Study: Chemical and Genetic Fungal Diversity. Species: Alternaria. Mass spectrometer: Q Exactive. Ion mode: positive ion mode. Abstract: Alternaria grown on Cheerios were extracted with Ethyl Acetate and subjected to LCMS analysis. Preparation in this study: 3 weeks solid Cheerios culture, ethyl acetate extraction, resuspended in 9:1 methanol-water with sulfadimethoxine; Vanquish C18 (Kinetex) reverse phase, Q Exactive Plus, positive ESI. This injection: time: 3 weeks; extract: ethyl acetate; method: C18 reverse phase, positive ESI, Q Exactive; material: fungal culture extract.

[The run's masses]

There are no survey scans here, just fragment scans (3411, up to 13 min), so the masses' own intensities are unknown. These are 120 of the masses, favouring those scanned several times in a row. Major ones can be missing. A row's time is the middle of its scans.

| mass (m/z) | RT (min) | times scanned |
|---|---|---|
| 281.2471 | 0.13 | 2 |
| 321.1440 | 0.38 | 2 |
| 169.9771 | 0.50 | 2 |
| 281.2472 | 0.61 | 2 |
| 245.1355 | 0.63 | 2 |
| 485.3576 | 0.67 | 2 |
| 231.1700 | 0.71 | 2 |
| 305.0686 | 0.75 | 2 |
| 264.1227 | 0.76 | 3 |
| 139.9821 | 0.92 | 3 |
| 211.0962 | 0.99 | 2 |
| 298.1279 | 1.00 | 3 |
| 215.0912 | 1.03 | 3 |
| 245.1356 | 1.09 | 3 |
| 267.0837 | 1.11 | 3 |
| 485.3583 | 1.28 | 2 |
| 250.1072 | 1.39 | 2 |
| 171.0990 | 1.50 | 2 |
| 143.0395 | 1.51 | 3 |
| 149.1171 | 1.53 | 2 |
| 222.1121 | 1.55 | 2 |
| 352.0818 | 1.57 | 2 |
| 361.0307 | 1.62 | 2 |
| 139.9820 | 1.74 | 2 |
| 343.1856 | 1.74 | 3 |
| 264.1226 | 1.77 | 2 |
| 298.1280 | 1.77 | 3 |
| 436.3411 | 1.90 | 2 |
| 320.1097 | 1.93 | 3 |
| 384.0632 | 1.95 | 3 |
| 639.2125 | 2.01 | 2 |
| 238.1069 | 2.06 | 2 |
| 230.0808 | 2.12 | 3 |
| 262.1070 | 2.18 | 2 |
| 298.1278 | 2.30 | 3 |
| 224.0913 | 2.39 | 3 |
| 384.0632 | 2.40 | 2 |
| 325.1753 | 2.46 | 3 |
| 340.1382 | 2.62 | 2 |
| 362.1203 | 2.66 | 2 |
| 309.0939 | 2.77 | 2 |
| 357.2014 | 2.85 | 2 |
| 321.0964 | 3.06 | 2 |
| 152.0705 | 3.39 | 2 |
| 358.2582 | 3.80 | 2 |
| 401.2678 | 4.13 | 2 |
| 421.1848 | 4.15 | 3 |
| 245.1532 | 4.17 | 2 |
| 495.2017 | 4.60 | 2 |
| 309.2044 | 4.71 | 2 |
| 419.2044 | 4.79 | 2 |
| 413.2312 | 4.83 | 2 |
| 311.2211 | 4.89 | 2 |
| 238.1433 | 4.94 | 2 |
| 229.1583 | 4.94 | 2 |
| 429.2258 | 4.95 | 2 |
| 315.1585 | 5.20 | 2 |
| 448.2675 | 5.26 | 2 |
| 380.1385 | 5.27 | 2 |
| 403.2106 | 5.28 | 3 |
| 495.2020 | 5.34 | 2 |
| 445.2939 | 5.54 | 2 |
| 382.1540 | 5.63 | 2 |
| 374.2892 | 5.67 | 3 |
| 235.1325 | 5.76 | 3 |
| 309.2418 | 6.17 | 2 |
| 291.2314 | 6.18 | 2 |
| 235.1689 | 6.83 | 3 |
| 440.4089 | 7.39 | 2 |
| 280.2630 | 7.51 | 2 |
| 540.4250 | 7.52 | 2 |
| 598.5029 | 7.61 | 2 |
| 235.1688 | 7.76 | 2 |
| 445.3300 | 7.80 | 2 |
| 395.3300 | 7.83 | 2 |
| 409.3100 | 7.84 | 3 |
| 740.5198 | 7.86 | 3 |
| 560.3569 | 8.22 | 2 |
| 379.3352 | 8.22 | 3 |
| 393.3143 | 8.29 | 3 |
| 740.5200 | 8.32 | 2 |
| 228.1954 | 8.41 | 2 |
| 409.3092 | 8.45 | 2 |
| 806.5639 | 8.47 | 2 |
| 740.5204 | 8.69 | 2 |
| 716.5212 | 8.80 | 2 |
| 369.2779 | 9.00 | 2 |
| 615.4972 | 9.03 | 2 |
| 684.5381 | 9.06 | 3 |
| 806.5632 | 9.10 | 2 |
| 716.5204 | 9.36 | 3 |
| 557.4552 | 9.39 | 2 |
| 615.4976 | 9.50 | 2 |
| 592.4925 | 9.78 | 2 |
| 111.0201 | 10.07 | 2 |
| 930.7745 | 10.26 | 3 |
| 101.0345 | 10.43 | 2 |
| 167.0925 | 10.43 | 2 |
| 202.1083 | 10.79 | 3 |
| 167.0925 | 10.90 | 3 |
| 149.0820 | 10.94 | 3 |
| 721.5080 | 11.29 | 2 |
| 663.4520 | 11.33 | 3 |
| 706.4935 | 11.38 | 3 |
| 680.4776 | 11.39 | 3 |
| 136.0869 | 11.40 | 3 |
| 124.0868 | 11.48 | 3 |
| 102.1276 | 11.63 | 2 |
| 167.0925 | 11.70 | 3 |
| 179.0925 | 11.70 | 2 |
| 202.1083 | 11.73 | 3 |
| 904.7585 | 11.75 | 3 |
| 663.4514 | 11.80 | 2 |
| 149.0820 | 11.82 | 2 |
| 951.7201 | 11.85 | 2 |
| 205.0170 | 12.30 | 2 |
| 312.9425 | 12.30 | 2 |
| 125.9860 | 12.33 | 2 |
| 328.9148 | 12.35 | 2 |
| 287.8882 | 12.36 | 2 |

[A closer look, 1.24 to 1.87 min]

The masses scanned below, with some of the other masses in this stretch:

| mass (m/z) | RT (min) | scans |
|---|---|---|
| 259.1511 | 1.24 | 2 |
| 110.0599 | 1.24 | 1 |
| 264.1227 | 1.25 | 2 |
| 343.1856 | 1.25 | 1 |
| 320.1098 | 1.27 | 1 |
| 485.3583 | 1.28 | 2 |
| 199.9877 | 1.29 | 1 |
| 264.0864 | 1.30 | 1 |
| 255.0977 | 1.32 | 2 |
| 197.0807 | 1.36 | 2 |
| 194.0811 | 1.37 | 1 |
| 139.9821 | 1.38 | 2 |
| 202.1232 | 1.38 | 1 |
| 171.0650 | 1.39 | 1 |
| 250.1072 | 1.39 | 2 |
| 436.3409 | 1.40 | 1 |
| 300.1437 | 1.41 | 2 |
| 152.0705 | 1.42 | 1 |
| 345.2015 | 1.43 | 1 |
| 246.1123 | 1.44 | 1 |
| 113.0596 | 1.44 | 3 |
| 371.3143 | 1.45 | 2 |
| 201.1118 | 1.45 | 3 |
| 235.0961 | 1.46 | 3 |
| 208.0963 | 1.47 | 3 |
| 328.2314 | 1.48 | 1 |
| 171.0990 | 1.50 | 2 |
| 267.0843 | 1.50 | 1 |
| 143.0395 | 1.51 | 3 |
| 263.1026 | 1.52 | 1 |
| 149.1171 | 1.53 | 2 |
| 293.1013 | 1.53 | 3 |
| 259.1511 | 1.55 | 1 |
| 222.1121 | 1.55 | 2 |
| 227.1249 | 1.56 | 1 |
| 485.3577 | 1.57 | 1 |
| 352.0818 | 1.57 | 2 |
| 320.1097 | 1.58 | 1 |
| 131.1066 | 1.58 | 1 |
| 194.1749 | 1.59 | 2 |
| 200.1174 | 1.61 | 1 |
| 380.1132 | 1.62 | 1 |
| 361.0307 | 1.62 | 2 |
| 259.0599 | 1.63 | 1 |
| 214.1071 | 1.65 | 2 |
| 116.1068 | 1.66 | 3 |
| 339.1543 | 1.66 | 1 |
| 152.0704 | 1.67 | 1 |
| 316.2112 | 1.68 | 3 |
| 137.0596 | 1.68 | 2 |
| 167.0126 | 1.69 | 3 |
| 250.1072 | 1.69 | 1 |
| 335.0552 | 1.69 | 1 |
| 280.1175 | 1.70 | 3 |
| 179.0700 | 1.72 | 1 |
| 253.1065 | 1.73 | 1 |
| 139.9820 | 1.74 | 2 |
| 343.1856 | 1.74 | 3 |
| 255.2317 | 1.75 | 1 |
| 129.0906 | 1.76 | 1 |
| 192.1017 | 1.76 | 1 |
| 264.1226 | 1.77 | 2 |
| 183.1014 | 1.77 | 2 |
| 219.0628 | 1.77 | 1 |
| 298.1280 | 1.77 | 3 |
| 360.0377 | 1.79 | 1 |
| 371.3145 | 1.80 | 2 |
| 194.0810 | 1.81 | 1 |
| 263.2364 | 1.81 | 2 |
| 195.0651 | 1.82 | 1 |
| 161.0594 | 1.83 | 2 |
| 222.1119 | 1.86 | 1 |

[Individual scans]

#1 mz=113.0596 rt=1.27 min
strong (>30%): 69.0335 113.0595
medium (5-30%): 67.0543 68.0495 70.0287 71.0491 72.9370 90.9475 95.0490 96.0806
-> The ion is C6H9O2+.
Peaks: 67.0543 C5H7+ loss of CH2O2 | 69.0335 C4H5O+ loss of C2H4O | 71.0491 C4H7O+ loss of C2H2O | 95.0490 C6H7O+ loss of H2O | 113.0595 precursor
Chance of each structure for C6H10O3 [M+H-H2O]+: (Hydroxyethyl)methacrylate, C=C(C)C(=O)OCCO (14%) | none of these (86%)

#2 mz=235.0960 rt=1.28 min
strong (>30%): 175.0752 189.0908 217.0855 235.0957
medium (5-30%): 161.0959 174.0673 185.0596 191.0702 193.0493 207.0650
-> The ion is C13H15O4+.
Peaks: 161.0959 C11H13O+ loss of C2H2O3 | 174.0673 C11H10O2+• | 175.0752 C11H11O2+ loss of C2H4O2 | 185.0596 C12H9O2+ | 189.0908 C12H13O2+ loss of CH2O2 | 191.0702 C11H11O3+ loss of C2H4O | 193.0493 C10H9O4+ loss of C3H6 | 207.0650 C11H11O4+ loss of C2H4 | 217.0855 C13H13O3+ loss of H2O | 235.0957 precursor

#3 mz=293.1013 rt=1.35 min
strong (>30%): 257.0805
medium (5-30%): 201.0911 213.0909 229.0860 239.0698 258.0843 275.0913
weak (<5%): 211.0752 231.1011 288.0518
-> Level 3: C15H16O6 | [M+H]+ | Altenuene or isomer | c1(O)cc(OC)cc2c1C(=O)OC1(C)CC(O)C(O)C=C21.
Peaks: 201.0911 C13H13O2+ loss of C2H4O4 | 211.0752 C14H11O2+ | 213.0909 C14H13O2+ loss of CH4O4 | 229.0860 C14H13O3+ loss of CH2O2 + H2O | 231.1011 C14H15O3+ loss of CH2O3 | 239.0698 C15H11O3+ loss of 3 H2O | 257.0805 C15H13O4+ loss of 2 H2O | 275.0913 C15H15O5+ loss of H2O

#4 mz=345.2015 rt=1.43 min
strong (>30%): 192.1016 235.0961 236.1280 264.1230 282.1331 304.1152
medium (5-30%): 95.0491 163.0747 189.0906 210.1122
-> Ion formula probably C16H29N2O6+. This ion alone may not settle the call.
Peaks: 95.0491 C6H7O+ | 163.0747 C10H11O2+ | 189.0906 C12H13O2+ | 210.1122 C11H16NO3+ loss of C5H13NO3 | 235.0961 C13H15O4+ | 236.1280 C13H18NO3+ | 264.1230 C14H18NO4+ | 282.1331 C14H20NO5+

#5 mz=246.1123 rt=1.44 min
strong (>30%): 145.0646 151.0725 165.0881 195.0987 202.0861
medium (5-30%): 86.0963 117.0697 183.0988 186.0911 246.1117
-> Ion formula probably C14H16NO3+. Much of the strong signal is not assigned to this ion.

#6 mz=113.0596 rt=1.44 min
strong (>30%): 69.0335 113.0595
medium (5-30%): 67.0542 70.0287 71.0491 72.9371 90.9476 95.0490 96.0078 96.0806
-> The ion is C6H9O2+.
Peaks: 67.0542 C5H7+ loss of CH2O2 | 69.0335 C4H5O+ loss of C2H4O | 71.0491 C4H7O+ loss of C2H2O | 95.0490 C6H7O+ loss of H2O | 113.0595 precursor
Chance of each structure for C6H10O3 [M+H-H2O]+: (Hydroxyethyl)methacrylate, C=C(C)C(=O)OCCO (14%) | none of these (86%)

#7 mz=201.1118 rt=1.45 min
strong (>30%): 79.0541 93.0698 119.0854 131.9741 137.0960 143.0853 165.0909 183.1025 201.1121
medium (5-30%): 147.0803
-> Ion C10H17O4+, likely [M+H]+ of C10H16O4; structure open.
Peaks: 79.0541 C6H7+ loss of C4H10O4 | 93.0698 C7H9+ loss of C3H8O4 | 119.0854 C9H11+ | 137.0960 C9H13O+ loss of CH2O2 + H2O | 147.0803 C10H11O+ loss of 3 H2O | 165.0909 C10H13O2+ loss of 2 H2O | 201.1121 precursor

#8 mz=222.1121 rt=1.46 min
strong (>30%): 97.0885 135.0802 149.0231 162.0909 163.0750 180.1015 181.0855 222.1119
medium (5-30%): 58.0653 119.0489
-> The ion is C12H16NO3+.
Peaks: 58.0653 C3H8N+ loss of C9H8O3 | 119.0489 C8H7O+ loss of C4H9NO2 | 135.0802 C9H11O+ loss of C3H5NO2 | 149.0231 C8H5O3+ loss of C4H11N | 162.0909 C10H12NO+ loss of C2H4O2 | 163.0750 C10H11O2+ loss of C2H5NO | 180.1015 C10H14NO2+ loss of C2H2O | 181.0855 C10H13O3+ loss of C2H3N | 222.1119 precursor

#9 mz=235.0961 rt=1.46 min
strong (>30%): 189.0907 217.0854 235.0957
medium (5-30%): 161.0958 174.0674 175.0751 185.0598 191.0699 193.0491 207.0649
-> The ion is C13H15O4+.
Peaks: 161.0958 C11H13O+ loss of C2H2O3 | 174.0674 C11H10O2+• | 175.0751 C11H11O2+ loss of C2H4O2 | 185.0598 C12H9O2+ | 189.0907 C12H13O2+ loss of CH2O2 | 191.0699 C11H11O3+ loss of C2H4O | 193.0491 C10H9O4+ loss of C3H6 | 207.0649 C11H11O4+ loss of C2H4 | 217.0854 C13H13O3+ loss of H2O | 235.0957 precursor

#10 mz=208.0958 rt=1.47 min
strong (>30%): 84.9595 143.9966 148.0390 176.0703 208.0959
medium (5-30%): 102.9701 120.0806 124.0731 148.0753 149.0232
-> Ion C11H14NO3+, likely [M+H]+ of C11H13NO3; structure open. A better scan would help confirm this.
Peaks: 120.0806 C8H10N+ loss of C3H4O3 | 148.0390 C8H6NO2+ loss of C3H8O | 148.0753 C9H10NO+ loss of C2H4O2 | 149.0232 C8H5O3+ loss of C3H9N | 176.0703 C10H10NO2+ loss of CH4O | 208.0959 precursor

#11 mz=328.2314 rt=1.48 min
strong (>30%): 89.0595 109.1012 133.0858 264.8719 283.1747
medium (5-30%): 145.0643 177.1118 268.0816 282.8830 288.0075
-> Losses from the precursor: C2H7N to 283.1747. Low-mass fragments fit 109.1012 C8H13+, 89.0595 C4H9O2+. Commonly read as 89.0595 (polyethylene glycol unit), though other structures fit.

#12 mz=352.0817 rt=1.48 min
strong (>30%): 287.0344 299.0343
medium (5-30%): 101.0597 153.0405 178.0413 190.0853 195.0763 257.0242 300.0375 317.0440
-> [M+NH4]+ of C13H16Cl2N2O4; best candidate, uncertain: CC(=O)Nc1ccc(C(O)C(CO)NC(=O)C(Cl)Cl)cc1.
Peaks: 101.0597 C5H9O2+ | 178.0413 C10H9ClN+ | 190.0853 C11H12NO2+ | 195.0763 C9H11N2O3+ loss of C4H9Cl2NO | 257.0242 C11H11Cl2N2O+ | 287.0344 C12H13Cl2N2O2+ | 299.0343 C13H13Cl2N2O2+ loss of 2 H2O + NH3 | 317.0440 C13H15Cl2N2O3+ loss of H2O + NH3
Chance of each structure for C13H16Cl2N2O4 [M+NH4]+: CC(=O)Nc1ccc(C(O)C(CO)NC(=O)C(Cl)Cl)cc1 (65%) | CC(=O)Nc1cccc(C(O)C(CO)NC(=O)C(Cl)Cl)c1 (in silico) (3%) | none of these (32%)

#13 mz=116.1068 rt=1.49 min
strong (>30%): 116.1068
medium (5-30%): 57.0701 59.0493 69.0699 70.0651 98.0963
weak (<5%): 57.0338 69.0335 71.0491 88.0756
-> The ion is C6H14NO+.
Peaks: 57.0338 C3H5O+ loss of C3H9N | 57.0701 C4H9+ loss of C2H5NO | 59.0493 C3H7O+ loss of C3H7N | 69.0699 C5H9+ loss of CH5NO | 70.0651 C4H8N+ loss of C2H6O | 71.0491 C4H7O+ loss of C2H7N | 88.0756 C4H10NO+ loss of C2H4 | 98.0963 C6H12N+ loss of H2O | 116.1068 precursor

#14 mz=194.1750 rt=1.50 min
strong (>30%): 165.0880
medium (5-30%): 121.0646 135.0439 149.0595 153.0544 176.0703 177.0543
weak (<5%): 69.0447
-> No annotation.

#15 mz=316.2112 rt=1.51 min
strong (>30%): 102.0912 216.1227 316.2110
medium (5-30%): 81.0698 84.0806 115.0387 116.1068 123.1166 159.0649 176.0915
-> [M+H]+ of C16H29NO5; best candidate, uncertain: COC(=O)CCC(=O)OCCN1C(C)(C)CC(O)CC1(C)C. Class: Fatty Acyls.
Peaks: 81.0698 C6H9+ | 84.0806 C5H10N+ | 102.0912 C5H12NO+ | 115.0387 C5H7O3+ | 116.1068 C6H14NO+ | 123.1166 C9H15+ loss of C7H15NO5 | 159.0649 C7H11O4+ loss of C9H19NO | 176.0915 C7H14NO4+ loss of C9H16O | 216.1227 C10H18NO4+ loss of C6H12O | 316.2110 precursor
Chance of each structure for C16H29NO5 [M+H]+: COC(=O)CCC(=O)OCCN1C(C)(C)CC(O)CC1(C)C (61%) | C=C(CC(=O)OC)OOCCN1C(C)(C)CC(O)CC1(C)C (7%) | COC(=O)CCC(=O)OCCN1C(C)(C)CCC(O)C1(C)C (5%) | none of these (27%)

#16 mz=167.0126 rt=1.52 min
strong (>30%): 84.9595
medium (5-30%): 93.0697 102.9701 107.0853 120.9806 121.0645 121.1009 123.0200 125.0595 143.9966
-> Likely inorganic or metal-containing ion.

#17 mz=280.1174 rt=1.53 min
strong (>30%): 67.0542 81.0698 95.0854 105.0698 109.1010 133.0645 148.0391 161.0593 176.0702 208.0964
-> The ion is C14H18NO5+.
Peaks: 67.0542 C5H7+ | 81.0698 C6H9+ loss of C8H9NO5 | 95.0854 C7H11+ loss of C7H7NO5 | 105.0698 C8H9+ loss of C6H9NO5 | 109.1010 C8H13+ loss of C6H5NO5 | 133.0645 C9H9O+ loss of C5H9NO4 | 148.0391 C8H6NO2+ loss of C6H12O3 | 161.0593 C10H9O2+ loss of C4H9NO3 | 176.0702 C10H10NO2+ loss of C4H8O3 | 208.0964 C11H14NO3+ loss of C3H4O2

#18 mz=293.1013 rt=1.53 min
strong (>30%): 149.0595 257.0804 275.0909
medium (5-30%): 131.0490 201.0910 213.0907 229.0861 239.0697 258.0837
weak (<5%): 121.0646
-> C15H16O6, [M+H]+: Altenuene or an isomer (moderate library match). COc1cc(O)c2c(c1)C1=CC(O)C(O)CC1(C)OC2=O. (Benzopyrans).
Peaks: 201.0910 C13H13O2+ loss of C2H4O4 | 213.0907 C14H13O2+ loss of CH4O4 | 229.0861 C14H13O3+ loss of CH2O2 + H2O | 239.0697 C15H11O3+ loss of 3 H2O | 257.0804 C15H13O4+ loss of 2 H2O | 275.0909 C15H15O5+ loss of H2O

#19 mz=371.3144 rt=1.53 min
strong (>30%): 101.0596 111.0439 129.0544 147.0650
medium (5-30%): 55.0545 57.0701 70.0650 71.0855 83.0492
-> Level 2: Di(2-ethylhexyl) adipate | C22H42O4 | [M+H]+ | CCCCC(CC)COC(=O)CCCCC(=O)OCC(CC)CCCC Stereochemistry is not determined. Class: Lipids and lipid-like molecules / Fatty Acyls.
Peaks: 55.0545 C4H7+ | 57.0701 C4H9+ (*CCCC) | 71.0855 C5H11+ | 101.0596 C5H9O2+ | 111.0439 C6H7O2+ | 129.0544 C6H9O3+ | 147.0650 C6H11O4+

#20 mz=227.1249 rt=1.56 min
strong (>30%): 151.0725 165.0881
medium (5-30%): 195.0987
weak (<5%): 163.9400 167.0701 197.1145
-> Ion formula probably C8H15N6O2+. This ion alone may not settle the call.
Peaks: 165.0881 C6H9N6+ loss of C2H6O2 | 195.0987 C7H11N6O+ loss of CH4O | 197.1145 C7H13N6O+ loss of CH2O

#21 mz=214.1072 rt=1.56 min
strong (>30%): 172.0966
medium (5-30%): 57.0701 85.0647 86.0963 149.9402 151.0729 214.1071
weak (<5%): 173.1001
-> The ion is C10H16NO4+.
Peaks: 57.0701 C4H9+ loss of C6H7NO4 | 85.0647 C5H9O+ loss of C5H7NO3 | 86.0963 C5H12N+ loss of C5H4O4 | 172.0966 C8H14NO3+ loss of C2H2O | 214.1071 precursor

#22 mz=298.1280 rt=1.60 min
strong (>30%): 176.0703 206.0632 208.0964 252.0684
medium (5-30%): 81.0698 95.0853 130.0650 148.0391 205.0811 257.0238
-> Ion formula probably C14H20NO6+.
Peaks: 81.0698 C6H9+ | 95.0853 C7H11+ | 130.0650 C9H8N+ loss of C5H12O6 | 148.0391 C8H6NO2+ loss of C6H14O4 | 176.0703 C10H10NO2+ loss of C4H10O4 | 208.0964 C11H14NO3+ loss of C3H6O3
Chance of each structure for C14H19NO6 [M+H]+: Triticone E, CCC=C1C=CC(=O)C(O)C12C(=O)N(OC)C(C)(O)C2O (12%) | none of these (88%)

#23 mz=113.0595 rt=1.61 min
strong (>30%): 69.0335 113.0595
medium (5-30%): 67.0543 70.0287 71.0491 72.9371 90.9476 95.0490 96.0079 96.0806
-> The ion is C6H9O2+.
Peaks: 67.0543 C5H7+ loss of CH2O2 | 69.0335 C4H5O+ loss of C2H4O | 71.0491 C4H7O+ loss of C2H2O | 95.0490 C6H7O+ loss of H2O | 113.0595 precursor
Chance of each structure for C6H10O3 [M+H-H2O]+: (Hydroxyethyl)methacrylate, C=C(C)C(=O)OCCO (14%) | none of these (86%)

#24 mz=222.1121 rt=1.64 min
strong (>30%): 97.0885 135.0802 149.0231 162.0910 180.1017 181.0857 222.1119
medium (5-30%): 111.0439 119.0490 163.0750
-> The ion is C12H16NO3+.
Peaks: 111.0439 C6H7O2+ loss of C6H9NO | 119.0490 C8H7O+ loss of C4H9NO2 | 135.0802 C9H11O+ loss of C3H5NO2 | 149.0231 C8H5O3+ loss of C4H11N | 162.0910 C10H12NO+ loss of C2H4O2 | 163.0750 C10H11O2+ loss of C2H5NO | 180.1017 C10H14NO2+ loss of C2H2O | 181.0857 C10H13O3+ loss of C2H3N | 222.1119 precursor

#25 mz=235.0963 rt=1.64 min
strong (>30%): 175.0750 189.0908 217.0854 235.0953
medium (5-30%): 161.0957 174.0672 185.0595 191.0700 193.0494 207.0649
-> Ion C13H15O4+, likely [M+H]+ of C13H14O4; structure open.
Peaks: 161.0957 C11H13O+ loss of C2H2O3 | 174.0672 C11H10O2+• | 175.0750 C11H11O2+ loss of C2H4O2 | 185.0595 C12H9O2+ | 189.0908 C12H13O2+ loss of CH2O2 | 191.0700 C11H11O3+ loss of C2H4O | 193.0494 C10H9O4+ loss of C3H6 | 207.0649 C11H11O4+ loss of C2H4 | 217.0854 C13H13O3+ loss of H2O | 235.0953 precursor

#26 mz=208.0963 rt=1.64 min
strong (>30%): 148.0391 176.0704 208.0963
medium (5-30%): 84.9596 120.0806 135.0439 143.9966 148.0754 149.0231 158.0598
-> Ion formula probably C11H14NO3+.
Peaks: 120.0806 C8H10N+ loss of C3H4O3 | 135.0439 C8H7O2+ loss of C3H7NO | 148.0391 C8H6NO2+ loss of C3H8O | 148.0754 C9H10NO+ loss of C2H4O2 | 149.0231 C8H5O3+ loss of C3H9N | 158.0598 C10H8NO+ | 176.0704 C10H10NO2+ loss of CH4O | 208.0963 precursor

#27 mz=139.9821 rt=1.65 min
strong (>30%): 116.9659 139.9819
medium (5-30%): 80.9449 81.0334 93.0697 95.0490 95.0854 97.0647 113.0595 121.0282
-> No confident match or formula.

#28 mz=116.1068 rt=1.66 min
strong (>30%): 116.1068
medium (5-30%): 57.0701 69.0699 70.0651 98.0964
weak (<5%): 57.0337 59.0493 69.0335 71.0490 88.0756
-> The ion is C6H14NO+.
Peaks: 57.0337 C3H5O+ loss of C3H9N | 57.0701 C4H9+ loss of C2H5NO | 59.0493 C3H7O+ loss of C3H7N | 69.0699 C5H9+ loss of CH5NO | 70.0651 C4H8N+ loss of C2H6O | 71.0490 C4H7O+ loss of C2H7N | 88.0756 C4H10NO+ loss of C2H4 | 98.0964 C6H12N+ loss of H2O | 116.1068 precursor

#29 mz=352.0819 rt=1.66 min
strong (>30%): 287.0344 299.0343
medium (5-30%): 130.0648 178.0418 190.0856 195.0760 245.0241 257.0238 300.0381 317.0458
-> [M+NH4]+ of C13H16Cl2N2O4; best candidate, uncertain: CC(=O)Nc1ccc(C(O)C(CO)NC(=O)C(Cl)Cl)cc1. Class: Benzene and substituted derivatives.
Peaks: 130.0648 C9H8N+ | 178.0418 C10H9ClN+ | 190.0856 C11H12NO2+ | 195.0760 C9H11N2O3+ loss of C4H9Cl2NO | 245.0241 C10H11Cl2N2O+ loss of C3H9NO3 | 257.0238 C11H11Cl2N2O+ | 287.0344 C12H13Cl2N2O2+ | 299.0343 C13H13Cl2N2O2+ loss of 2 H2O + NH3 | 317.0458 C13H15Cl2N2O3+ loss of H2O + NH3
Chance of each structure for C13H16Cl2N2O4 [M+NH4]+: CC(=O)Nc1ccc(C(O)C(CO)NC(=O)C(Cl)Cl)cc1 (67%) | CC(=O)Nc1cccc(C(O)C(CO)NC(=O)C(Cl)Cl)c1 (in silico) (3%) | none of these (30%)

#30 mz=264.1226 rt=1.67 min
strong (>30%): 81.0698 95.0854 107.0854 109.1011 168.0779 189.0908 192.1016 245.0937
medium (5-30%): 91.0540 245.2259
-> The ion is C14H18NO4+.
Peaks: 81.0698 C6H9+ loss of C8H9NO4 | 91.0540 C7H7+ loss of C7H11NO4 | 95.0854 C7H11+ loss of C7H7NO4 | 107.0854 C8H11+ loss of C6H7NO4 | 109.1011 C8H13+ loss of C6H5NO4 | 168.0779 C9H12O3+• | 189.0908 C12H13O2+ loss of C2H5NO2 | 192.1016 C11H14NO2+ loss of C3H4O2

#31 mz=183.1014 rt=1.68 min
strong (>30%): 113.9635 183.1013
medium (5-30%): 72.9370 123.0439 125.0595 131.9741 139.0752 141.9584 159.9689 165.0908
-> Ion C10H15O3+, likely [M+H]+ of C10H14O3; structure open.

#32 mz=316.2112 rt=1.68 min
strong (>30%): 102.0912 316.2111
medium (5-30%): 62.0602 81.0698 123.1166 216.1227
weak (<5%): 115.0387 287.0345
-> Ion C16H30NO5+, likely [M+H]+ of C16H29NO5; structure open. Class: Fatty Acyls.
Peaks: 62.0602 C2H8NO+ | 81.0698 C6H9+ | 102.0912 C5H12NO+ | 115.0387 C5H7O3+ | 123.1166 C9H15+ loss of C7H15NO5 | 216.1227 C10H18NO4+ loss of C6H12O | 316.2111 precursor
Chance of each structure for C16H29NO5 [M+H]+: COC(=O)CCC(=O)OCCN1C(C)(C)CC(O)CC1(C)C (11%) | CC1(C)CC(OC(=O)CCCC(=O)O)CC(C)(C)N1CCO (in silico) (3%) | COC(=O)CCC(=O)OC1CC(C)(C)N(CCO)C(C)(C)C1 (in silico) (3%) | none of these (83%)

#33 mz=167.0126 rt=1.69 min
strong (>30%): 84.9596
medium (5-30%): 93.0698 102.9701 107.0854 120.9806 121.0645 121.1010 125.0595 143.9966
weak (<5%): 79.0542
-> Likely inorganic or metal-containing ion.

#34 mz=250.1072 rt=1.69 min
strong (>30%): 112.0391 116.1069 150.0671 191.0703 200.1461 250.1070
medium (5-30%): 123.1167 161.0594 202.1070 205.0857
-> The ion is C13H16NO4+.
Peaks: 112.0391 C5H6NO2+ loss of C8H10O2 | 150.0671 C9H10O2+• | 161.0594 C10H9O2+ loss of C3H7NO2 | 191.0703 C11H11O3+ loss of C2H5NO | 205.0857 C12H13O3+ loss of CH3NO | 250.1070 precursor

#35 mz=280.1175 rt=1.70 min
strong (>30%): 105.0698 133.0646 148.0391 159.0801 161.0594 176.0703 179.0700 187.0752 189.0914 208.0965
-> The ion is C14H18NO5+.
Peaks: 105.0698 C8H9+ loss of C6H9NO5 | 133.0646 C9H9O+ loss of C5H9NO4 | 148.0391 C8H6NO2+ loss of C6H12O3 | 159.0801 C11H11O+ loss of C3H7NO4 | 161.0594 C10H9O2+ loss of C4H9NO3 | 176.0703 C10H10NO2+ loss of C4H8O3 | 179.0700 C10H11O3+ loss of C4H7NO2 | 187.0752 C12H11O2+ loss of C2H7NO3 | 189.0914 C12H13O2+ loss of C2H5NO3 | 208.0965 C11H14NO3+ loss of C3H4O2

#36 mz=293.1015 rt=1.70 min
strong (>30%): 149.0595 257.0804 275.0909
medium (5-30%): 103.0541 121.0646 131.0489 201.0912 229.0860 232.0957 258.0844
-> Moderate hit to Altenuene, CC12CC(O)C(O)C=C1c1cc(OC)cc(O)c1C(=O)O2; C15H16O6 as [M+H]+. The formula is firmer than the structure.
Peaks: 201.0912 C13H13O2+ loss of C2H4O4 | 229.0860 C14H13O3+ loss of CH2O2 + H2O | 257.0804 C15H13O4+ loss of 2 H2O | 275.0909 C15H15O5+ loss of H2O

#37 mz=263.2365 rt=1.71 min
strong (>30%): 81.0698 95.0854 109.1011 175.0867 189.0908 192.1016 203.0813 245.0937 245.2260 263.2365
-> Losses from the precursor: H2O to 245.2260. Low-mass fragments fit 109.1011 C8H13+, 95.0854 C7H11+, 81.0698 C6H9+.

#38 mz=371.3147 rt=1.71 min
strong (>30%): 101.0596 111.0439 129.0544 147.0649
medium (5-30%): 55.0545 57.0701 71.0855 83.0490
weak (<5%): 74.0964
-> Neutral formula C22H42O4 ([M+H]+); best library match Di(2-ethylhexyl) adipate, SMILES CCCCC(CC)COC(=O)CCCCC(=O)OCC(CC)CCCC. Class: Fatty Acyls.
Peaks: 55.0545 C4H7+ | 57.0701 C4H9+ (*CCCC) | 71.0855 C5H11+ | 101.0596 C5H9O2+ | 111.0439 C6H7O2+ | 129.0544 C6H9O3+ | 147.0649 C6H11O4+

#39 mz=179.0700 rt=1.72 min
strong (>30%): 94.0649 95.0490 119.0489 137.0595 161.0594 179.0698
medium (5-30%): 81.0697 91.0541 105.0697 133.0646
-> The ion is C10H11O3+.
Peaks: 81.0697 C6H9+ loss of C4H2O3 | 91.0541 C7H7+ loss of C3H4O3 | 95.0490 C6H7O+ loss of C4H4O2 | 105.0697 C8H9+ loss of C2H2O3 | 119.0489 C8H7O+ loss of C2H4O2 | 133.0646 C9H9O+ loss of CH2O2 | 137.0595 C8H9O2+ loss of C2H2O | 161.0594 C10H9O2+ loss of H2O | 179.0698 precursor

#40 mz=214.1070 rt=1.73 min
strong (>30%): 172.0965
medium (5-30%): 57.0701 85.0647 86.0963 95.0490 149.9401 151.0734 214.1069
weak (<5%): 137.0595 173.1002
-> The ion is C10H16NO4+.
Peaks: 57.0701 C4H9+ loss of C6H7NO4 | 85.0647 C5H9O+ loss of C5H7NO3 | 95.0490 C6H7O+ loss of C4H9NO3 | 137.0595 C8H9O2+ loss of C2H7NO2 | 172.0965 C8H14NO3+ loss of C2H2O | 214.1069 precursor

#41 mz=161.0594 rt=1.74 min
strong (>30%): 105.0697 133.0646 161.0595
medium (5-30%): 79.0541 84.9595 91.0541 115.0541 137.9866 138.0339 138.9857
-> The ion is C10H9O2+. May be an in-source fragment.
Peaks: 79.0541 C6H7+ loss of C4H2O2 | 91.0541 C7H7+ loss of C3H2O2 | 105.0697 C8H9+ loss of C2O2 | 115.0541 C9H7+ loss of CH2O2 | 133.0646 C9H9O+ loss of CO | 161.0595 precursor

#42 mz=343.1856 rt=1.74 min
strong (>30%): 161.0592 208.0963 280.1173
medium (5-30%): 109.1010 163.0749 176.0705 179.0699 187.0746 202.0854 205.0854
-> Ion C16H27N2O6+, likely [M+NH4]+ of C16H23NO6; structure open.
Peaks: 109.1010 C8H13+ | 161.0592 C10H9O2+ | 163.0749 C10H11O2+ loss of C6H16N2O4 | 176.0705 C10H10NO2+ | 179.0699 C10H11O3+ loss of C6H16N2O3 | 187.0746 C12H11O2+ | 208.0963 C11H14NO3+ loss of C5H13NO3 | 280.1173 C14H18NO5+

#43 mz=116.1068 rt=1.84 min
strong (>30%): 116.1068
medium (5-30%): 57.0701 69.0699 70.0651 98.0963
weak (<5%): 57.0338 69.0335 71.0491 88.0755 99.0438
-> The ion is C6H14NO+.
Peaks: 57.0338 C3H5O+ loss of C3H9N | 57.0701 C4H9+ loss of C2H5NO | 69.0699 C5H9+ loss of CH5NO | 70.0651 C4H8N+ loss of C2H6O | 71.0491 C4H7O+ loss of C2H7N | 88.0755 C4H10NO+ loss of C2H4 | 98.0963 C6H12N+ loss of H2O | 116.1068 precursor

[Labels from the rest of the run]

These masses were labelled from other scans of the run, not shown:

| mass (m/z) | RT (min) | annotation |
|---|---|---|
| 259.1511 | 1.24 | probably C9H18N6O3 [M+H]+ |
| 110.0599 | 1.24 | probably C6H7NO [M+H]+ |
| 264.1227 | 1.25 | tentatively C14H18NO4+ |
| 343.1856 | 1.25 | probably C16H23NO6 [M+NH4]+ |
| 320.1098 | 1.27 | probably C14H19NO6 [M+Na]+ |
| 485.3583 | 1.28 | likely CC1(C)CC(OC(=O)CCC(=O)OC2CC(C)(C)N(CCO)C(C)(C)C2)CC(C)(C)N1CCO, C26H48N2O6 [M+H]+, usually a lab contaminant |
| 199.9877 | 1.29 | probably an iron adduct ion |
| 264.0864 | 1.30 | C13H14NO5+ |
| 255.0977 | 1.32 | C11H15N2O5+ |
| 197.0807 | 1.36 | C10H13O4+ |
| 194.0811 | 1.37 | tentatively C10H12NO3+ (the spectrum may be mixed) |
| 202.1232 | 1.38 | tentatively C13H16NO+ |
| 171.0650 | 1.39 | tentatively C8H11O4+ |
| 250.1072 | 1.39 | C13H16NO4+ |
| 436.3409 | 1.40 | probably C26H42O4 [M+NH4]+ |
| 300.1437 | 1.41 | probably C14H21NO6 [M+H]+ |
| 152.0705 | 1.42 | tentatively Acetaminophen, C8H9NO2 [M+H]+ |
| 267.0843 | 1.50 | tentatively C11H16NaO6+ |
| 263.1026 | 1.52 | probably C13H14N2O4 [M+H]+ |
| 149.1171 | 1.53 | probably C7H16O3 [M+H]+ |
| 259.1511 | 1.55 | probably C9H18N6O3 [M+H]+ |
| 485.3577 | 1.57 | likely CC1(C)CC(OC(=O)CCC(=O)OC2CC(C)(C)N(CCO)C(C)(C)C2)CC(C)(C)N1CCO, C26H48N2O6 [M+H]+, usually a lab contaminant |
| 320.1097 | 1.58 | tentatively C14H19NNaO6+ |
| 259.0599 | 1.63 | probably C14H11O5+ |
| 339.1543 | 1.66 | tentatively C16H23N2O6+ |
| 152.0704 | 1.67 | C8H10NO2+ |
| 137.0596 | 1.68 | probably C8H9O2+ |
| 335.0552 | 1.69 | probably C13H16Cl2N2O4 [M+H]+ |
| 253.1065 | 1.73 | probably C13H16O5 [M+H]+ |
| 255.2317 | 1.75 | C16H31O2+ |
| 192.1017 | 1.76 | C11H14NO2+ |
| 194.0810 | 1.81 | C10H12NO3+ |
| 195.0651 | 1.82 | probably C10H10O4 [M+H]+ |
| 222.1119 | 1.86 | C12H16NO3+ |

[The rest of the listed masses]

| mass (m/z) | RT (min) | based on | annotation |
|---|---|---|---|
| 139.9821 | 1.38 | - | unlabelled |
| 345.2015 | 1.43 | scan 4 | tentatively C16H29N2O6+ |
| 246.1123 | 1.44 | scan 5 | tentatively C14H16NO3+ (the spectrum may be mixed) |
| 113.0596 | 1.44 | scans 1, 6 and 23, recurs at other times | C6H9O2+ (perhaps background, or a peak's tail) |
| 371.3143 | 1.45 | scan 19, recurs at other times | putatively Di(2-ethylhexyl) adipate, C22H42O4 [M+H]+, usually a lab contaminant (perhaps background, or a peak's tail) |
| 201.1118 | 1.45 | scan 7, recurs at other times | probably C10H16O4 [M+H]+ (perhaps background, or a peak's tail) |
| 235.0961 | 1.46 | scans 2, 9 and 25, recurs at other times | probably C13H14O4 [M+H]+ (perhaps background, or a peak's tail) |
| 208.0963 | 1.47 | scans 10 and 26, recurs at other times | probably C11H13NO3 [M+H]+ (perhaps background, or a peak's tail) |
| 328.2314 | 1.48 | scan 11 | unlabelled |
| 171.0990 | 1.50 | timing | probably [M+Na]+ of the molecule that gives 149.1171 (C7H16O3) |
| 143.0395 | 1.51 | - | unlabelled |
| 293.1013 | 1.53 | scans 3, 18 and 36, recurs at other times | tentatively Altenuene or an isomer, C15H16O6 [M+H]+ (perhaps background, or a peak's tail) |
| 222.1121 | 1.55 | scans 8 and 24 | C12H16NO3+ |
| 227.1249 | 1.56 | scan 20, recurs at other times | tentatively C8H15N6O2+ (perhaps background, or a peak's tail) |
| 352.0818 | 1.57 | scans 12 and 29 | tentatively CC(=O)Nc1ccc(C(O)C(CO)NC(=O)C(Cl)Cl)cc1, C13H16Cl2N2O4 [M+NH4]+ |
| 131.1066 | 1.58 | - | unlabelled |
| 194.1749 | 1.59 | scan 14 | unlabelled |
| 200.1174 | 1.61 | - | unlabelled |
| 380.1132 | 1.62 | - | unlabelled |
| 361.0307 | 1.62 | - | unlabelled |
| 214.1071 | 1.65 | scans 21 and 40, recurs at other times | C10H16NO4+ (perhaps background, or a peak's tail) |
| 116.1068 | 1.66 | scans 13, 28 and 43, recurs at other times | C6H14NO+ (perhaps background, or a peak's tail) |
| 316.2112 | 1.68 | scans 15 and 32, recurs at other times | tentatively COC(=O)CCC(=O)OCCN1C(C)(C)CC(O)CC1(C)C, C16H29NO5 [M+H]+, usually a lab contaminant (perhaps background, or a peak's tail) |
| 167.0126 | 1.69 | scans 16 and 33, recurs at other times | probably an inorganic or metal-containing ion (perhaps background, or a peak's tail) |
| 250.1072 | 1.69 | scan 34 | C13H16NO4+ |
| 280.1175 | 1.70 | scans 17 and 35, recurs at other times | C14H18NO5+ (perhaps background, or a peak's tail) |
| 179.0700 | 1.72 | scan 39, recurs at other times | C10H11O3+ (perhaps background, or a peak's tail) |
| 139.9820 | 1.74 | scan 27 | unlabelled |
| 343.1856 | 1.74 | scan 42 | probably C16H23NO6 [M+NH4]+ |
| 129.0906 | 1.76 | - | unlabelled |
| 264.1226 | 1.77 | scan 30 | C14H18NO4+ |
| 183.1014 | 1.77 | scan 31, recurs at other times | probably C10H14O3 [M+H]+ (perhaps background, or a peak's tail) |
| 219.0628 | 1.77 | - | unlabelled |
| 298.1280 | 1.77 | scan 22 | tentatively C14H20NO6+ |
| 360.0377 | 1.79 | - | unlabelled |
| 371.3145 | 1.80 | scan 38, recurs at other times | putatively Di(2-ethylhexyl) adipate, C22H42O4 [M+H]+, usually a lab contaminant (perhaps background, or a peak's tail) |
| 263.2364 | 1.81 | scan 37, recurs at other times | unlabelled (perhaps background, or a peak's tail) |
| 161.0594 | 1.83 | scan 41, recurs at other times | C10H9O2+ (perhaps background, or a peak's tail) |

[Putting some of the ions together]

- At 1.53 min, 2 masses probably come from one molecule, C7H16O3: 149.1171 [M+H]+ and 171.0990 [M+Na]+.